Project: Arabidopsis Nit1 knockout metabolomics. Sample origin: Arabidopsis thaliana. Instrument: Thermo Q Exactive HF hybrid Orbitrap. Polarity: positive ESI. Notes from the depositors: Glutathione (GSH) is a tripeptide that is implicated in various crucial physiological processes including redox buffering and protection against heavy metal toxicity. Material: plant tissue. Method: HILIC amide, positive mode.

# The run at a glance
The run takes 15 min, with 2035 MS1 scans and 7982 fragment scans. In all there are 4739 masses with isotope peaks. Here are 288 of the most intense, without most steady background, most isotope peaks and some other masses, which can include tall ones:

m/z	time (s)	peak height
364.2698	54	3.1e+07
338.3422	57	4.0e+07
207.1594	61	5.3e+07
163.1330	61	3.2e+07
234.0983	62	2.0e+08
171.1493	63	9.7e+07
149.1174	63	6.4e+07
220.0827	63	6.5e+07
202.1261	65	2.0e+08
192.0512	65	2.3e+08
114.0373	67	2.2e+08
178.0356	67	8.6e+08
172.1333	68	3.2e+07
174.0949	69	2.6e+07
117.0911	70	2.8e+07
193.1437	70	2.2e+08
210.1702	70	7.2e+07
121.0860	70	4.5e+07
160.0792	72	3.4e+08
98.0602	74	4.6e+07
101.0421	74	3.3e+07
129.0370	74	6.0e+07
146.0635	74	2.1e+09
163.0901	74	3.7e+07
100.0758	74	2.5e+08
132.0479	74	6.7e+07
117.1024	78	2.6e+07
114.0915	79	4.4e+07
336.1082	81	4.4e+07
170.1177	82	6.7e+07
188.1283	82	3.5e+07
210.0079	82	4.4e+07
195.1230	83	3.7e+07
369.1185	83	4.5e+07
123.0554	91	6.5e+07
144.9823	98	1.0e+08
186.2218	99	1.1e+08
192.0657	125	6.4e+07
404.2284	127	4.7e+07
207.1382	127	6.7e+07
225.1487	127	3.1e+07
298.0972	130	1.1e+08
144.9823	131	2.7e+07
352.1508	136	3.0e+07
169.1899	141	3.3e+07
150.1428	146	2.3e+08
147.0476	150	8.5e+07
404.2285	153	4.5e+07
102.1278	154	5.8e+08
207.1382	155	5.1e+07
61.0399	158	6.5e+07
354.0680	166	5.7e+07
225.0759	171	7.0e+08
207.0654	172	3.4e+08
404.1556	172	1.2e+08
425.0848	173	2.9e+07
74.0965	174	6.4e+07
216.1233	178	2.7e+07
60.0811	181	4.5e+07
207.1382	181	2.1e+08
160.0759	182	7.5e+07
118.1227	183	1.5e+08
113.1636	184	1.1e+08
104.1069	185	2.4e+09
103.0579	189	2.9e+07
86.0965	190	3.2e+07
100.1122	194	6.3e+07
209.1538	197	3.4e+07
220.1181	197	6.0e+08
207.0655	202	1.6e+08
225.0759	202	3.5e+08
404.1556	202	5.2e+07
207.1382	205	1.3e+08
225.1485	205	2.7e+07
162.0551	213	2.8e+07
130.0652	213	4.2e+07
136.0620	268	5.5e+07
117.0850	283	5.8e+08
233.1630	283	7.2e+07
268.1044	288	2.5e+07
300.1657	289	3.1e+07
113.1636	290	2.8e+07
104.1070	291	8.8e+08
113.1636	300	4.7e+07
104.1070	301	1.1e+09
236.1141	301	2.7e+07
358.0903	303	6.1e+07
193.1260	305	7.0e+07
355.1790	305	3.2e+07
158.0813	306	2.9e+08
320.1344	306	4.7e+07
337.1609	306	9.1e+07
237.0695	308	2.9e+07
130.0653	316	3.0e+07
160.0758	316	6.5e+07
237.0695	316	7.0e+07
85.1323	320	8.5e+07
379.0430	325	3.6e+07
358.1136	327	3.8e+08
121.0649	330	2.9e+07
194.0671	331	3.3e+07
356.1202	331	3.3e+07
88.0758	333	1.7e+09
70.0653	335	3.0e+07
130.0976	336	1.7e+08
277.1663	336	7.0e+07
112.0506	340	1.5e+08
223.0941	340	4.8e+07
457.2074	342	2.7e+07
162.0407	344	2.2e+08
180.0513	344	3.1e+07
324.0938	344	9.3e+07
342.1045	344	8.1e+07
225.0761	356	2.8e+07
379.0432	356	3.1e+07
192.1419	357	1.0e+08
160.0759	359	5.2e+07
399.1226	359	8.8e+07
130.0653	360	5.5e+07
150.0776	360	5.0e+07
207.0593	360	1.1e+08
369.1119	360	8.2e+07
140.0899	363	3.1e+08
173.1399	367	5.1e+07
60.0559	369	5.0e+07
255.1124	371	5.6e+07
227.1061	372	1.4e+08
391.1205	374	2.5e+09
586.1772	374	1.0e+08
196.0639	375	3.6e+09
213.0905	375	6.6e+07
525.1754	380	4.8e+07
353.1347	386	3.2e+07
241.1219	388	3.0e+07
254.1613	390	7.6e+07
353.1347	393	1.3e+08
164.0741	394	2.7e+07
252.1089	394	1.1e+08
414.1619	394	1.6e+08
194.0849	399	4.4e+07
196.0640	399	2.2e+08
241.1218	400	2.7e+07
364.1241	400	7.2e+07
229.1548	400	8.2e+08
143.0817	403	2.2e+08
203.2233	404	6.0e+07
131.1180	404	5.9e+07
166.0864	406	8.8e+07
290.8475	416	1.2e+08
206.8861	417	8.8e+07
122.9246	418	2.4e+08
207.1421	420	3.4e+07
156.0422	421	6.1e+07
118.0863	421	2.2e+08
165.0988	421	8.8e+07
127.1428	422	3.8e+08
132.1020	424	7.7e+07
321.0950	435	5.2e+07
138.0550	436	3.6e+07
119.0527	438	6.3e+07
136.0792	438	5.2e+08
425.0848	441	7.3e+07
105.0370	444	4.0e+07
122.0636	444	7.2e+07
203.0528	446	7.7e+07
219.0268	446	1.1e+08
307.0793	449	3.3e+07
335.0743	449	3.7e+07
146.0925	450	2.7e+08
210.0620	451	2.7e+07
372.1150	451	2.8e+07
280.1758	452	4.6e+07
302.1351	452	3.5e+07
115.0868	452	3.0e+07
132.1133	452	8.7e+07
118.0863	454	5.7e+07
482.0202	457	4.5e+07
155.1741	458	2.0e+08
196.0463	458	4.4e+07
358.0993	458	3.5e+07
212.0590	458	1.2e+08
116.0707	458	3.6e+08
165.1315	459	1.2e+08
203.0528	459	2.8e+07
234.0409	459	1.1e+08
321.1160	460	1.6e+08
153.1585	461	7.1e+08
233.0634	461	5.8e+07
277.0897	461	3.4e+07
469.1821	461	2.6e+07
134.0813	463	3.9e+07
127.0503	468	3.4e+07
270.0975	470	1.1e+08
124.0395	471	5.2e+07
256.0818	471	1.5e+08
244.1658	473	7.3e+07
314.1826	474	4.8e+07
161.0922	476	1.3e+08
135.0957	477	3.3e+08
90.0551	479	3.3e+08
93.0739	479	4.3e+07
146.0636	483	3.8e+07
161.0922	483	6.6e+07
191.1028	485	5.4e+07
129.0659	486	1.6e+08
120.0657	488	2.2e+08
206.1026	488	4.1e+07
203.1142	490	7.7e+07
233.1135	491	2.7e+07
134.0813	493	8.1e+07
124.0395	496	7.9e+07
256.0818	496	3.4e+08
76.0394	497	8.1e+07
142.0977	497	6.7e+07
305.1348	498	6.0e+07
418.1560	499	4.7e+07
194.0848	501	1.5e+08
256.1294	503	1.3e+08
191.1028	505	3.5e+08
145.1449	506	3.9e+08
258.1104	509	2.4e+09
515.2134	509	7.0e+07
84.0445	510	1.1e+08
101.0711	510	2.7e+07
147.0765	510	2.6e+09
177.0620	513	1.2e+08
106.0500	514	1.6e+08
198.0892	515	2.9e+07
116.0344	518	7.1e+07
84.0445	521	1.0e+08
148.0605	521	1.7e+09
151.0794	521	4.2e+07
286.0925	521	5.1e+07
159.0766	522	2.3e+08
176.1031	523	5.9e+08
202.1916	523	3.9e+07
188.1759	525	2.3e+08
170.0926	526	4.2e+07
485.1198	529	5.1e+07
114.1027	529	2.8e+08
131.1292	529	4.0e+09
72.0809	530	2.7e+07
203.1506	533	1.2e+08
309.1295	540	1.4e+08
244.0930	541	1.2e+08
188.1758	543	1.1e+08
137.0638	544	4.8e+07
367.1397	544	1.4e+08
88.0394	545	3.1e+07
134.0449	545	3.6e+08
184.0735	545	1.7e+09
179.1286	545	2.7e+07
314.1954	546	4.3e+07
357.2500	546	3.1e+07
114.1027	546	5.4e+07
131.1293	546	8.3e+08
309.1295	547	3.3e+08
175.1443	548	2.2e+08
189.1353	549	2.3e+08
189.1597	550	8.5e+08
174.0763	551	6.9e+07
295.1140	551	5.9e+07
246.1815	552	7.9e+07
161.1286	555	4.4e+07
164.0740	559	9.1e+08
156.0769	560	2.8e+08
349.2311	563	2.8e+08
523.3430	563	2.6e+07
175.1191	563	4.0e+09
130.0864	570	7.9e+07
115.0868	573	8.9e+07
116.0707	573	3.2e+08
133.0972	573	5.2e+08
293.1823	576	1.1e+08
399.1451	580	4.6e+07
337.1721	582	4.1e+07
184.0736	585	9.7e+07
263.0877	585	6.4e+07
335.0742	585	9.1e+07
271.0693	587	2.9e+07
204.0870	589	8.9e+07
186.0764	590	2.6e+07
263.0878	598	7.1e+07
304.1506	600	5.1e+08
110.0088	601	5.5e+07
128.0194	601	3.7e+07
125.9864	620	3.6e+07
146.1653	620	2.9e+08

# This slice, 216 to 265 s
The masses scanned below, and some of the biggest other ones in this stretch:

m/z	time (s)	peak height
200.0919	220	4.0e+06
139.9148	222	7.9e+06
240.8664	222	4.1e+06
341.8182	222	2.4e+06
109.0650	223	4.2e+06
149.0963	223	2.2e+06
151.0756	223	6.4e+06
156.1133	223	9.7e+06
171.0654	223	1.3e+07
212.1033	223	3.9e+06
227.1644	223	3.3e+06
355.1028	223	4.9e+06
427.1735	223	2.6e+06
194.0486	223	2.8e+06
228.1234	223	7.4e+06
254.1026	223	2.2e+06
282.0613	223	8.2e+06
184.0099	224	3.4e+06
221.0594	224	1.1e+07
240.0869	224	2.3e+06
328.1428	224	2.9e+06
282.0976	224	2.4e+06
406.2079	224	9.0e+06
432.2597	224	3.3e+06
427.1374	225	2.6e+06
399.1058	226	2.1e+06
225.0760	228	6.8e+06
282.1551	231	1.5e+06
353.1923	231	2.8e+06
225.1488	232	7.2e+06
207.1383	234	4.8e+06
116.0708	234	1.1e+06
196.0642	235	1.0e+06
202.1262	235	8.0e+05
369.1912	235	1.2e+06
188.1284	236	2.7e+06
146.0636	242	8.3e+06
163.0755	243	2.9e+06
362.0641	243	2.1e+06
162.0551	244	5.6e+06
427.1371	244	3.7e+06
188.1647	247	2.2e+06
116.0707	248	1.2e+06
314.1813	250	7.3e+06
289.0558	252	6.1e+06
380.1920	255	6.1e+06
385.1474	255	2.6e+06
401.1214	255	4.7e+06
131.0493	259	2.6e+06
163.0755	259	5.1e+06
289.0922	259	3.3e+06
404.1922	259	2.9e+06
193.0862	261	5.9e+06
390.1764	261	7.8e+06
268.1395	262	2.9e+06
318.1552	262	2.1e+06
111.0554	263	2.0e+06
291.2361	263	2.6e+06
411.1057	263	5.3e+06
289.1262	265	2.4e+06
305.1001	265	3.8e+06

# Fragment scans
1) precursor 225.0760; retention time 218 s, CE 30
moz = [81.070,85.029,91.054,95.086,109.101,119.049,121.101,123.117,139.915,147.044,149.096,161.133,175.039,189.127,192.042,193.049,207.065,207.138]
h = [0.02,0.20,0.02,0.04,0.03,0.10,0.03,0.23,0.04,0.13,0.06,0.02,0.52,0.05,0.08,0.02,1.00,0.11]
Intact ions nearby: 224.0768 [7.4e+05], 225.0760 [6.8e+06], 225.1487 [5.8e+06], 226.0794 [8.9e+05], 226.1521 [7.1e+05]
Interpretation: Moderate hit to Sinapic acid, COc1cc(C=CC(=O)O)cc(OC)c1O; C11H12O5 as [M+H]+. The formula is firmer than the structure.
Annotated peaks: 207.065 C11H11O4+ | 175.039 C10H7O3+ | 147.044 C9H7O2+ | 119.049 C8H7O+ | 91.054 C7H7+

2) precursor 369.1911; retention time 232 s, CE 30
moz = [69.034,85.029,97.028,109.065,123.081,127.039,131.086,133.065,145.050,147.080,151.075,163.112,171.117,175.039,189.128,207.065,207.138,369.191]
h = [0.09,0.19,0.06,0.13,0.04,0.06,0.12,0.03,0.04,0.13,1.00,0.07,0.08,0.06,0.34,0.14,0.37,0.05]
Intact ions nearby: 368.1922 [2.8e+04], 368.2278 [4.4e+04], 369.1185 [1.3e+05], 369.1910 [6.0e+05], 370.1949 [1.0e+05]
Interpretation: The ion is C19H29O7+. (p = 0.95).
Annotated peaks: 369.191 C19H29O7+ precursor | 207.138 C13H19O2+ | 207.065 C11H11O4+ | 189.128 C13H17O+ | 175.039 C10H7O3+ | 171.117 C13H15+ | 163.112 C11H15O+ | 151.075 C9H11O2+ | 147.080 C10H11O+ | 145.050 C6H9O4+ | 131.086 C10H11+ | 127.039 C6H7O3+ | 123.081 C8H11O+ | 109.065 C7H9O+ | 97.028 C5H5O2+ | 85.029 C4H5O2+ | 69.034 C4H5O+

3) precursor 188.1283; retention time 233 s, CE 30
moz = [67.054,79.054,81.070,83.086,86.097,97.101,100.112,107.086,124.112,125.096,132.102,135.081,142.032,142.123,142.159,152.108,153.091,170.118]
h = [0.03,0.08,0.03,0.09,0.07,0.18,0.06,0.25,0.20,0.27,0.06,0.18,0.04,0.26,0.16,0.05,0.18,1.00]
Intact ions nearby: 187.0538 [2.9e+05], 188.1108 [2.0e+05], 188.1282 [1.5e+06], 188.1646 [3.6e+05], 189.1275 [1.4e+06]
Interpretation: Ion C9H18NO3+, likely [M+H]+ of C9H17NO3; structure open. (p = 0.97).
Candidates for C9H17NO3 [M+H]+, with the chance of each: 9-amino-9-oxononanoic acid, NC(=O)CCCCCCCC(=O)O 35% | 8-amino-7-oxononanoic acid, CC(N)C(=O)CCCCCC(=O)O 7% | 8-amino-2-methyl-8-oxooctanoic acid, CC(CCCCCC(N)=O)C(=O)O 5% | other 53%
Annotated peaks: 170.118 C9H16NO2+ | 153.091 C9H13O2+ | 152.108 C9H14NO+ | 142.123 C8H16NO+ | 135.081 C9H11O+ | 132.102 C6H14NO2+ | 125.096 C8H13O+ | 124.112 C8H14N+ | 107.086 C8H11+ | 100.112 C6H14N+ | 97.101 C7H13+ | 86.097 C5H12N+ | 83.086 C6H11+ | 79.054 C6H7+

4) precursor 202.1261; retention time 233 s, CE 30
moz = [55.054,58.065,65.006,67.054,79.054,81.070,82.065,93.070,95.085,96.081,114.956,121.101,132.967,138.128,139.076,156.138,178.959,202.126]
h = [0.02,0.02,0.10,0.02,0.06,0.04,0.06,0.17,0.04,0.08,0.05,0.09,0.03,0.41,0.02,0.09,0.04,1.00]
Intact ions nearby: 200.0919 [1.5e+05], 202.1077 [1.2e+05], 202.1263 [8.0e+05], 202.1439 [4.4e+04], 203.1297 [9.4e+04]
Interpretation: [M+H]+ of C10H19NOS: 9-methanesulfinylnonanenitrile, C[S+]([O-])CCCCCCCCC#N, or an isomer much like it. (p = 0.92).
Candidates for C10H19NOS [M+H]+, with the chance of each: 9-methanesulfinylnonanenitrile, C[S+]([O-])CCCCCCCCC#N 47% | other 53%
Annotated peaks: 202.126 C10H20NOS+ precursor | 156.138 C9H18NO+ | 138.128 C9H16N+ | 121.101 C9H13+ | 96.081 C6H10N+ | 95.085 C7H11+ | 93.070 C7H9+ | 82.065 C5H8N+ | 81.070 C6H9+ | 79.054 C6H7+ | 65.006 CH5OS+ | 58.065 C3H8N+ | 55.054 C4H7+

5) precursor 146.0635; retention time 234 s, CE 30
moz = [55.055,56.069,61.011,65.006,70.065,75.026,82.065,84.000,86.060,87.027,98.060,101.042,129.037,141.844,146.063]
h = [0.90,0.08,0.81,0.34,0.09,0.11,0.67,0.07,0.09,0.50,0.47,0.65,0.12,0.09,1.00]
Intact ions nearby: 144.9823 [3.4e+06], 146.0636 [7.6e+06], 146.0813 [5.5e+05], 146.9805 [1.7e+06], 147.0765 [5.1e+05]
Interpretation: The ion is C6H12NOS+. (p = 1.00).
Annotated peaks: 146.063 C6H12NOS+ precursor | 129.037 C6H9OS+ | 101.042 C5H9S+ | 98.060 C5H8NO+ | 87.027 C4H7S+ | 86.060 C4H8NO+ | 82.065 C5H8N+ | 75.026 C3H7S+ | 70.065 C4H8N+ | 65.006 CH5OS+ | 61.011 C2H5S+ | 55.055 C4H7+

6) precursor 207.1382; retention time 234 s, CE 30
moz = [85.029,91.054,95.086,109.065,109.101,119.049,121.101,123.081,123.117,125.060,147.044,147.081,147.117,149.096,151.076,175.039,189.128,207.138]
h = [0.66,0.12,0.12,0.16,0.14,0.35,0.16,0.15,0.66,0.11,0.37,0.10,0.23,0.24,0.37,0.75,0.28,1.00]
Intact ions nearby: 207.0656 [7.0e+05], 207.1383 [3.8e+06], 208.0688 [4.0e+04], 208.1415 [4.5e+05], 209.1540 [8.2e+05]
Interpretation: The ion is C13H19O2+. (p = 0.99).
Annotated peaks: 207.138 C13H19O2+ precursor | 189.128 C13H17O+ | 151.076 C9H11O2+ | 149.096 C10H13O+ | 147.117 C11H15+ | 147.081 C10H11O+ | 125.060 C7H9O2+ | 123.117 C9H15+ | 123.081 C8H11O+ | 121.101 C9H13+ | 119.049 C8H7O+ | 109.101 C8H13+ | 109.065 C7H9O+ | 95.086 C7H11+ | 91.054 C7H7+ | 85.029 C4H5O2+

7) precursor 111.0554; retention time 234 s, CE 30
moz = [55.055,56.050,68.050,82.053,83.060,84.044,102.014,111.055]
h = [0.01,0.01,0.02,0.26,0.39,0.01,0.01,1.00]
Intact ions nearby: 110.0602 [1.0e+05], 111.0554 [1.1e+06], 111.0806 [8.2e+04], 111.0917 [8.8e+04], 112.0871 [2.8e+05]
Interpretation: Tentatively Imidazole-4-acetaldehyde, O=CCc1c[nH]cn1 (C5H6N2O, [M+H]+). (p = 0.67).
Candidates for C5H6N2O [M+H]+, with the chance of each: Imidazole-4-acetaldehyde, O=CCc1c[nH]cn1 67% | other 33%
Annotated peaks: 111.055 C5H7N2O+ precursor | 83.060 C4H7N2+ | 68.050 C4H6N+

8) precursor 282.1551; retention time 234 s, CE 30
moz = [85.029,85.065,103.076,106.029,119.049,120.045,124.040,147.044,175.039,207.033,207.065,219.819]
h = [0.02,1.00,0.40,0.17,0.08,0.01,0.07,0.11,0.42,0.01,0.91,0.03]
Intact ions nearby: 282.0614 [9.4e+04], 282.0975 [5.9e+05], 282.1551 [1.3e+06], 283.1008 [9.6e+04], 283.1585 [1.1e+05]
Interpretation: Ion C11H24NO7+, likely [M+NH4]+ of C11H20O7; structure open. (p = 0.99).
Annotated peaks: 147.044 C9H7O2+ | 119.049 C8H7O+ | 103.076 C5H11O2+ | 85.065 C5H9O+

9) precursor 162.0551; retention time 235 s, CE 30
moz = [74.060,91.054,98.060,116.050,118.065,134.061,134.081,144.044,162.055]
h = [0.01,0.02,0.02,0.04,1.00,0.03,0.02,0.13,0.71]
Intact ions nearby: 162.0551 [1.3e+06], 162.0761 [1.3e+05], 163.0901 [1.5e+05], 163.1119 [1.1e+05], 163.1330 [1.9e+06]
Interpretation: [M+H]+, C9H7NO2, O=C(O)c1c[nH]c2ccccc12, Indole-3-carboxylic acid [level 2].
Annotated peaks: 162.055 C9H8NO2+ precursor | 144.044 C9H6NO+ | 134.061 C8H8NO+ | 118.065 C8H8N+ | 116.050 C8H6N+ | 91.054 C7H7+

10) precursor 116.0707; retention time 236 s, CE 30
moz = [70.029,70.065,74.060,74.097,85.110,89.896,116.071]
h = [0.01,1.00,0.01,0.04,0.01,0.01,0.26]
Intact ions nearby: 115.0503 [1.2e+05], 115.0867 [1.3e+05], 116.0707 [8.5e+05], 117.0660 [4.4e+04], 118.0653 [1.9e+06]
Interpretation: Likely Proline, O=C(O)C1CCCN1 or a close isomer (C5H9NO2, [M+H]+). (p = 0.78).
Candidates for C5H9NO2 [M+H]+, with the chance of each: Proline, O=C(O)C1CCCN1 39% | 2-(prop-1-enylamino)acetic acid, CC=CNCC(=O)O 3% | other 58%
Annotated peaks: 116.071 C5H10NO2+ precursor | 70.065 C4H8N+

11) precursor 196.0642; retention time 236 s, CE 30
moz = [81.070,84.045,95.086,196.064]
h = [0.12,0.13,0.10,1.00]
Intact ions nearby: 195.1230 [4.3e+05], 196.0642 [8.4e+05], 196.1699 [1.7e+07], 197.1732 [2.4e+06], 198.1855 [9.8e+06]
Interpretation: [M+H]+ of C6H13NO4S, probably MES, O=S(=O)(O)CCN1CCOCC1. This scan alone may not settle the call. (p = 0.88) The spectrum may be mixed.
Candidates for C6H13NO4S [M+H]+, with the chance of each: MES, O=S(=O)(O)CCN1CCOCC1 88% | other 12%
Annotated peaks: 196.064 C6H14NO4S+ precursor | 84.045 C4H6NO+ | 81.070 C6H9+

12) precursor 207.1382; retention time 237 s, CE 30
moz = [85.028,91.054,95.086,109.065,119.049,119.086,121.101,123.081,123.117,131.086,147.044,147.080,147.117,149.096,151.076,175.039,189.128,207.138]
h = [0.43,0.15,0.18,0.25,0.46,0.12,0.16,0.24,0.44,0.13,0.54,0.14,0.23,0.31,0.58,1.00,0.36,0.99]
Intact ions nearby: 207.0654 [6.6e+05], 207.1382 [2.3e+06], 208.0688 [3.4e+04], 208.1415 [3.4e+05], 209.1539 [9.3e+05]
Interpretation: The ion is C13H19O2+. (p = 0.98).
Candidates for C13H18O2 [M+H]+, with the chance of each: 3,5,5-trimethyl-4-[(E)-3-oxobut-1-enyl]cyclohex-2-en-1-one, CC(=O)C=CC1C(C)=CC(=O)CC1(C)C 8% | 4-Oxo-b-ionone, CC(=O)C=CC1=C(C)C(=O)CCC1(C)C 3% | other 89%
Annotated peaks: 207.138 C13H19O2+ precursor | 189.128 C13H17O+ | 151.076 C9H11O2+ | 149.096 C10H13O+ | 147.117 C11H15+ | 147.080 C10H11O+ | 131.086 C10H11+ | 123.117 C9H15+ | 123.081 C8H11O+ | 121.101 C9H13+ | 119.086 C9H11+ | 119.049 C8H7O+ | 109.065 C7H9O+ | 95.086 C7H11+ | 91.054 C7H7+ | 85.028 C4H5O2+

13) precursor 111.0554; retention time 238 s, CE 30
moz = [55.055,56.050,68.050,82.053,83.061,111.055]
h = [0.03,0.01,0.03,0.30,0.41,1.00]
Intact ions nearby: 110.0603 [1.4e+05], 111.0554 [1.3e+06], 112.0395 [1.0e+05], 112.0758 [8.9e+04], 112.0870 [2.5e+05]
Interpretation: [M+H]+ of C5H6N2O, probably Imidazole-4-acetaldehyde, O=CCc1c[nH]cn1. (p = 0.74).
Candidates for C5H6N2O [M+H]+, with the chance of each: Imidazole-4-acetaldehyde, O=CCc1c[nH]cn1 74% | other 26%
Annotated peaks: 111.055 C5H7N2O+ precursor | 83.061 C4H7N2+ | 68.050 C4H6N+ | 55.055 C4H7+

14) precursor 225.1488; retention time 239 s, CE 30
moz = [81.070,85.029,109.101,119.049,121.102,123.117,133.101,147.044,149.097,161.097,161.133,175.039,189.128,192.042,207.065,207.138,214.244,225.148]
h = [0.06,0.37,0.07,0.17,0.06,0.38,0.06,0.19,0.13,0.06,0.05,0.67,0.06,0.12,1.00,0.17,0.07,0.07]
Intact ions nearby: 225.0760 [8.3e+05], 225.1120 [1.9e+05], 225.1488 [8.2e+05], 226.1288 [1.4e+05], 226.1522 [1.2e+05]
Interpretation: Ion C13H21O3+, likely [M+H]+ of C13H20O3; structure open. Much of the strong signal is not assigned to this ion. The spectrum may be mixed.

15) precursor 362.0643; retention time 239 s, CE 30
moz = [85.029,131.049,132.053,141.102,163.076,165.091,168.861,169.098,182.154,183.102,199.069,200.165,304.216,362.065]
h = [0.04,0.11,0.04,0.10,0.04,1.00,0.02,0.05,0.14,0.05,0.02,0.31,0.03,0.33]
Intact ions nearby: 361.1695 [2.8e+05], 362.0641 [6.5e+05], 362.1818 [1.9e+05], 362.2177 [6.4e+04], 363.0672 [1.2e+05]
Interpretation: Fragments with one fitting formula: 165.091 C10H13O2+, 141.102 C7H13N2O+.

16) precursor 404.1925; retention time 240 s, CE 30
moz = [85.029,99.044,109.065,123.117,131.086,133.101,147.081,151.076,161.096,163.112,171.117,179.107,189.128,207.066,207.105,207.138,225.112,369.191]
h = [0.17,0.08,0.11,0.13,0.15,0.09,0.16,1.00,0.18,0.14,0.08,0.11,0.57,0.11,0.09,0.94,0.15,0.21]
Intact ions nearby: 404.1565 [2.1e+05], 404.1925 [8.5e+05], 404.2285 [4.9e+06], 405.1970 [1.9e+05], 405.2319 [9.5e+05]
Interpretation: Ion C18H30NO9+, likely [M+NH4]+ of C18H26O9; structure open. (p = 0.87) The spectrum may be mixed.
Annotated peaks: 225.112 C12H17O4+ | 207.138 C13H19O2+ | 207.066 C11H11O4+ | 189.128 C13H17O+ | 179.107 C11H15O2+ | 171.117 C13H15+ | 163.112 C11H15O+ | 161.096 C11H13O+ | 151.076 C9H11O2+ | 147.081 C10H11O+ | 133.101 C10H13+ | 131.086 C10H11+ | 123.117 C9H15+ | 109.065 C7H9O+ | 99.044 C5H7O2+ | 85.029 C4H5O2+

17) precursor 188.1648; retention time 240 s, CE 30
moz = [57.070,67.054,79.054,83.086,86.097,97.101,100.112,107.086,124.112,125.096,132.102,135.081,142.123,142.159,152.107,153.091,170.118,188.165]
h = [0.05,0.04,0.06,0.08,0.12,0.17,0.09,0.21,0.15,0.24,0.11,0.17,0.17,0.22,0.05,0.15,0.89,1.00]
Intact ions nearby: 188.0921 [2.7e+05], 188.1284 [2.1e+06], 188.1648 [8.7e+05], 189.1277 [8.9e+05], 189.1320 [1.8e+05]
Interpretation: Ion C10H22NO2+, likely [M+H]+ of C10H21NO2; structure open. (p = 0.97) The spectrum may be mixed.
Annotated peaks: 188.165 C10H22NO2+ precursor | 142.159 C9H20N+ | 142.123 C8H16NO+ | 132.102 C6H14NO2+ | 125.096 C8H13O+ | 124.112 C8H14N+ | 107.086 C8H11+ | 100.112 C6H14N+ | 97.101 C7H13+ | 86.097 C5H12N+ | 83.086 C6H11+ | 79.054 C6H7+ | 67.054 C5H7+ | 57.070 C4H9+

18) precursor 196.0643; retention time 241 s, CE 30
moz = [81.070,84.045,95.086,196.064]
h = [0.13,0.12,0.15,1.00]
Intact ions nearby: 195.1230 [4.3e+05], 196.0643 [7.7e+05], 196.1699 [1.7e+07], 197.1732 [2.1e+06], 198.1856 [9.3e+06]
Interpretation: Tentative composition C6H14NO4S+. This scan alone may not settle the call. (p = 0.87) The spectrum may be mixed.
Annotated peaks: 196.064 C6H14NO4S+ precursor | 84.045 C4H6NO+ | 81.070 C6H9+

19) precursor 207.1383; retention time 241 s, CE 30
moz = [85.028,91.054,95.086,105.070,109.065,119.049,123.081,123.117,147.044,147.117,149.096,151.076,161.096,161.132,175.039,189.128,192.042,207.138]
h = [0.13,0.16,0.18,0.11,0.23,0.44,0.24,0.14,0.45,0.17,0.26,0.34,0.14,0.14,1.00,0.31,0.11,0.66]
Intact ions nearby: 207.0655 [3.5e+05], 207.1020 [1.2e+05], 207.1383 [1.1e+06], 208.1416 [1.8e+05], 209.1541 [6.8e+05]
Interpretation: The ion is C13H19O2+. (p = 0.98).
Candidates for C13H18O2 [M+H]+, with the chance of each: 3,5,5-trimethyl-4-[(E)-3-oxobut-1-enyl]cyclohex-2-en-1-one, CC(=O)C=CC1C(C)=CC(=O)CC1(C)C 8% | 4-Oxo-b-ionone, CC(=O)C=CC1=C(C)C(=O)CCC1(C)C 3% | other 89%
Annotated peaks: 207.138 C13H19O2+ precursor | 189.128 C13H17O+ | 161.132 C12H17+ | 161.096 C11H13O+ | 151.076 C9H11O2+ | 149.096 C10H13O+ | 147.117 C11H15+ | 123.117 C9H15+ | 123.081 C8H11O+ | 119.049 C8H7O+ | 109.065 C7H9O+ | 105.070 C8H9+ | 95.086 C7H11+ | 91.054 C7H7+ | 85.028 C4H5O2+

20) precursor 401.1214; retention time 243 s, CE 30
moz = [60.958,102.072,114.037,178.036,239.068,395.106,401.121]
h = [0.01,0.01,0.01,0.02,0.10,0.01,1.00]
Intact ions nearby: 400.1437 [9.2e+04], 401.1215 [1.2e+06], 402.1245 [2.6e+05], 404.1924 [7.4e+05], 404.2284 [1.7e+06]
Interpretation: Tentative composition C19H22NaO8+. This scan alone may not settle the call. (p = 0.82).
Annotated peaks: 401.121 C19H22NaO8+ precursor | 239.068 C13H12NaO3+

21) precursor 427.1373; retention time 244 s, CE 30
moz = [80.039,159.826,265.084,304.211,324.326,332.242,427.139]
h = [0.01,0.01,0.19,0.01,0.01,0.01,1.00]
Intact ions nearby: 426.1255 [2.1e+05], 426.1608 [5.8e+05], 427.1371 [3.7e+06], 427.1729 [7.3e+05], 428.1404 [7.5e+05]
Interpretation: The ion is C21H24NaO8+. This scan alone may not settle the call. (p = 0.94).
Annotated peaks: 427.139 C21H24NaO8+ precursor | 265.084 C15H14NaO3+

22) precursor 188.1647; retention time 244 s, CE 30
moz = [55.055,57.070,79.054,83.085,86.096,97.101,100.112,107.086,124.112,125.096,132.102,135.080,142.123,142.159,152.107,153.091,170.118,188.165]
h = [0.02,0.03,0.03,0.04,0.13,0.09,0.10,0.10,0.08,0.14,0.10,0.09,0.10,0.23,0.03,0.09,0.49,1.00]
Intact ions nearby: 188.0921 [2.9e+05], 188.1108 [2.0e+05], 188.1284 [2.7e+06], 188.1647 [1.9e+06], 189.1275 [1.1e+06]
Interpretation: Ion C10H22NO2+, likely [M+H]+ of C10H21NO2; structure open. (p = 0.97) Likely class: Carboxylic acids and derivatives. The spectrum may be mixed.
Annotated peaks: 188.165 C10H22NO2+ precursor | 142.159 C9H20N+ | 142.123 C8H16NO+ | 132.102 C6H14NO2+ | 125.096 C8H13O+ | 124.112 C8H14N+ | 107.086 C8H11+ | 100.112 C6H14N+ | 97.101 C7H13+ | 86.096 C5H12N+ | 83.085 C6H11+ | 79.054 C6H7+ | 57.070 C4H9+

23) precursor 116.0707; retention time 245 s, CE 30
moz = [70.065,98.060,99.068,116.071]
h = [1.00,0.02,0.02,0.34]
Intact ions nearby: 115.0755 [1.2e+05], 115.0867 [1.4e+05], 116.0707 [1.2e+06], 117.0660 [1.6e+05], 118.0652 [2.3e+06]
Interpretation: Ion C5H10NO2+, likely [M+H]+ of C5H9NO2; structure open. (p = 0.78). Likely class: Carboxylic acids and derivatives.
Candidates for C5H9NO2 [M+H]+, with the chance of each: Proline, O=C(O)C1CCCN1 36% | other 64%
Annotated peaks: 116.071 C5H10NO2+ precursor | 70.065 C4H8N+

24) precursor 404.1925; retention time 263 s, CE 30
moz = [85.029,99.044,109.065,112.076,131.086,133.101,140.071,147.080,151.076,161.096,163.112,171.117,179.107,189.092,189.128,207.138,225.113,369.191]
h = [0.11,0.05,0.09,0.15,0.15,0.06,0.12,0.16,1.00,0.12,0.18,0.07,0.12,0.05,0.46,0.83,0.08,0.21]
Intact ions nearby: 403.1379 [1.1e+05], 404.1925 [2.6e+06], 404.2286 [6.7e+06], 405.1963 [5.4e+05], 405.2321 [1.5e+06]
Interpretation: Ion C18H30NO9+, likely [M+NH4]+ of C18H26O9; structure open. (p = 0.87) The spectrum may be mixed.
Annotated peaks: 225.113 C12H17O4+ | 207.138 C13H19O2+ | 189.128 C13H17O+ | 189.092 C12H13O2+ | 179.107 C11H15O2+ | 171.117 C13H15+ | 163.112 C11H15O+ | 161.096 C11H13O+ | 151.076 C9H11O2+ | 147.080 C10H11O+ | 133.101 C10H13+ | 131.086 C10H11+ | 109.065 C7H9O+ | 99.044 C5H7O2+ | 85.029 C4H5O2+

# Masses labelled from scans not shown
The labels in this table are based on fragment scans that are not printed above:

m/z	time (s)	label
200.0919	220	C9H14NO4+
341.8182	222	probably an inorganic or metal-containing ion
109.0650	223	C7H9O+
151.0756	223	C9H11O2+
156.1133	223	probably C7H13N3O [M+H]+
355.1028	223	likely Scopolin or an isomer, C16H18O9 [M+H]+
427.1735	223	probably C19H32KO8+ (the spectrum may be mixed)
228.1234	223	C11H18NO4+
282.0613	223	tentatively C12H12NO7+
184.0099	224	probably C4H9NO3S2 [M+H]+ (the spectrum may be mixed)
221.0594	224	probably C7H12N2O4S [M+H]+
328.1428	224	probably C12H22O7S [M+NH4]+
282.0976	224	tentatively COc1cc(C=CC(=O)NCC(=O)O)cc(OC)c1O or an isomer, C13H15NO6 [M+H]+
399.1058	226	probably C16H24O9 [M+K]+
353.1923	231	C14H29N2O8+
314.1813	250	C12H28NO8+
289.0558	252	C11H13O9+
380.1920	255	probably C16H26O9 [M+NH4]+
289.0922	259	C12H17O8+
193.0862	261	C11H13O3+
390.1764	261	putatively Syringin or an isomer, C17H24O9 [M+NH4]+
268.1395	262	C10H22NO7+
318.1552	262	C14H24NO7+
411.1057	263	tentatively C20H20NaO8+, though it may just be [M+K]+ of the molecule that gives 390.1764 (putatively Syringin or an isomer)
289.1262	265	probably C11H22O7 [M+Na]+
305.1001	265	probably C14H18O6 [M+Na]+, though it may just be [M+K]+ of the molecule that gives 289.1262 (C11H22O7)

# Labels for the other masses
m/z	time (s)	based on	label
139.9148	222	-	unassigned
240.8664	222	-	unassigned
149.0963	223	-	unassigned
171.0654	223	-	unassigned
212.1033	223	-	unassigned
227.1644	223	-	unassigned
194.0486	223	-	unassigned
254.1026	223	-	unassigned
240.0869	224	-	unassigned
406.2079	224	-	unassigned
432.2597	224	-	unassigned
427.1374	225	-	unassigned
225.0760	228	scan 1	tentatively Sinapic acid or an isomer, C11H12O5 [M+H]+
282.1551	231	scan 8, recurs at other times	probably C11H20O7 [M+NH4]+ (perhaps background, or a peak's tail)
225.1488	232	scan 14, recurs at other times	probably C13H20O3 [M+H]+ (the spectrum may be mixed) (perhaps background, or a peak's tail)
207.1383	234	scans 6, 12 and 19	C13H19O2+
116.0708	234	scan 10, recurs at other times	likely Proline or an isomer, C5H9NO2 [M+H]+ (perhaps background, or a peak's tail)
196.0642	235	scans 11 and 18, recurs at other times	likely MES, C6H13NO4S [M+H]+ (the spectrum may be mixed), usually a lab contaminant (perhaps background, or a peak's tail)
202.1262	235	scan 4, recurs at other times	9-methanesulfinylnonanenitrile or an isomer, C10H19NOS [M+H]+ (perhaps background, or a peak's tail)
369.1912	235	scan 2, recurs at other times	C19H29O7+ (perhaps background, or a peak's tail)
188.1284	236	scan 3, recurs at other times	probably C9H17NO3 [M+H]+ (perhaps background, or a peak's tail)
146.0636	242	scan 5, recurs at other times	C6H12NOS+ (perhaps background, or a peak's tail)
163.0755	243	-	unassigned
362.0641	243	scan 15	unassigned
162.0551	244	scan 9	putatively Indole-3-carboxylic acid, C9H7NO2 [M+H]+
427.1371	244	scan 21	probably C21H24NaO8+
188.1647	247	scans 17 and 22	probably C10H21NO2 [M+H]+ (the spectrum may be mixed)
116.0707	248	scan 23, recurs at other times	probably C5H9NO2 [M+H]+ (perhaps background, or a peak's tail)
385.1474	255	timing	probably [M+Na]+ of the molecule that gives 380.1920 (C16H26O9)
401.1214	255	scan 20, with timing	tentatively C19H22NaO8+, though it may just be [M+K]+ of the molecule that gives 380.1920 (C16H26O9)
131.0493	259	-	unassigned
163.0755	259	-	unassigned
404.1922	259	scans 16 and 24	probably C18H26O9 [M+NH4]+ (the spectrum may be mixed)
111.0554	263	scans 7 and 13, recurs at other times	likely Imidazole-4-acetaldehyde, C5H6N2O [M+H]+ (perhaps background, or a peak's tail)
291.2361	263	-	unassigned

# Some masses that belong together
- At 255 s, 2 masses probably come from one molecule, C16H26O9: 380.1920 [M+NH4]+ and 385.1474 [M+Na]+.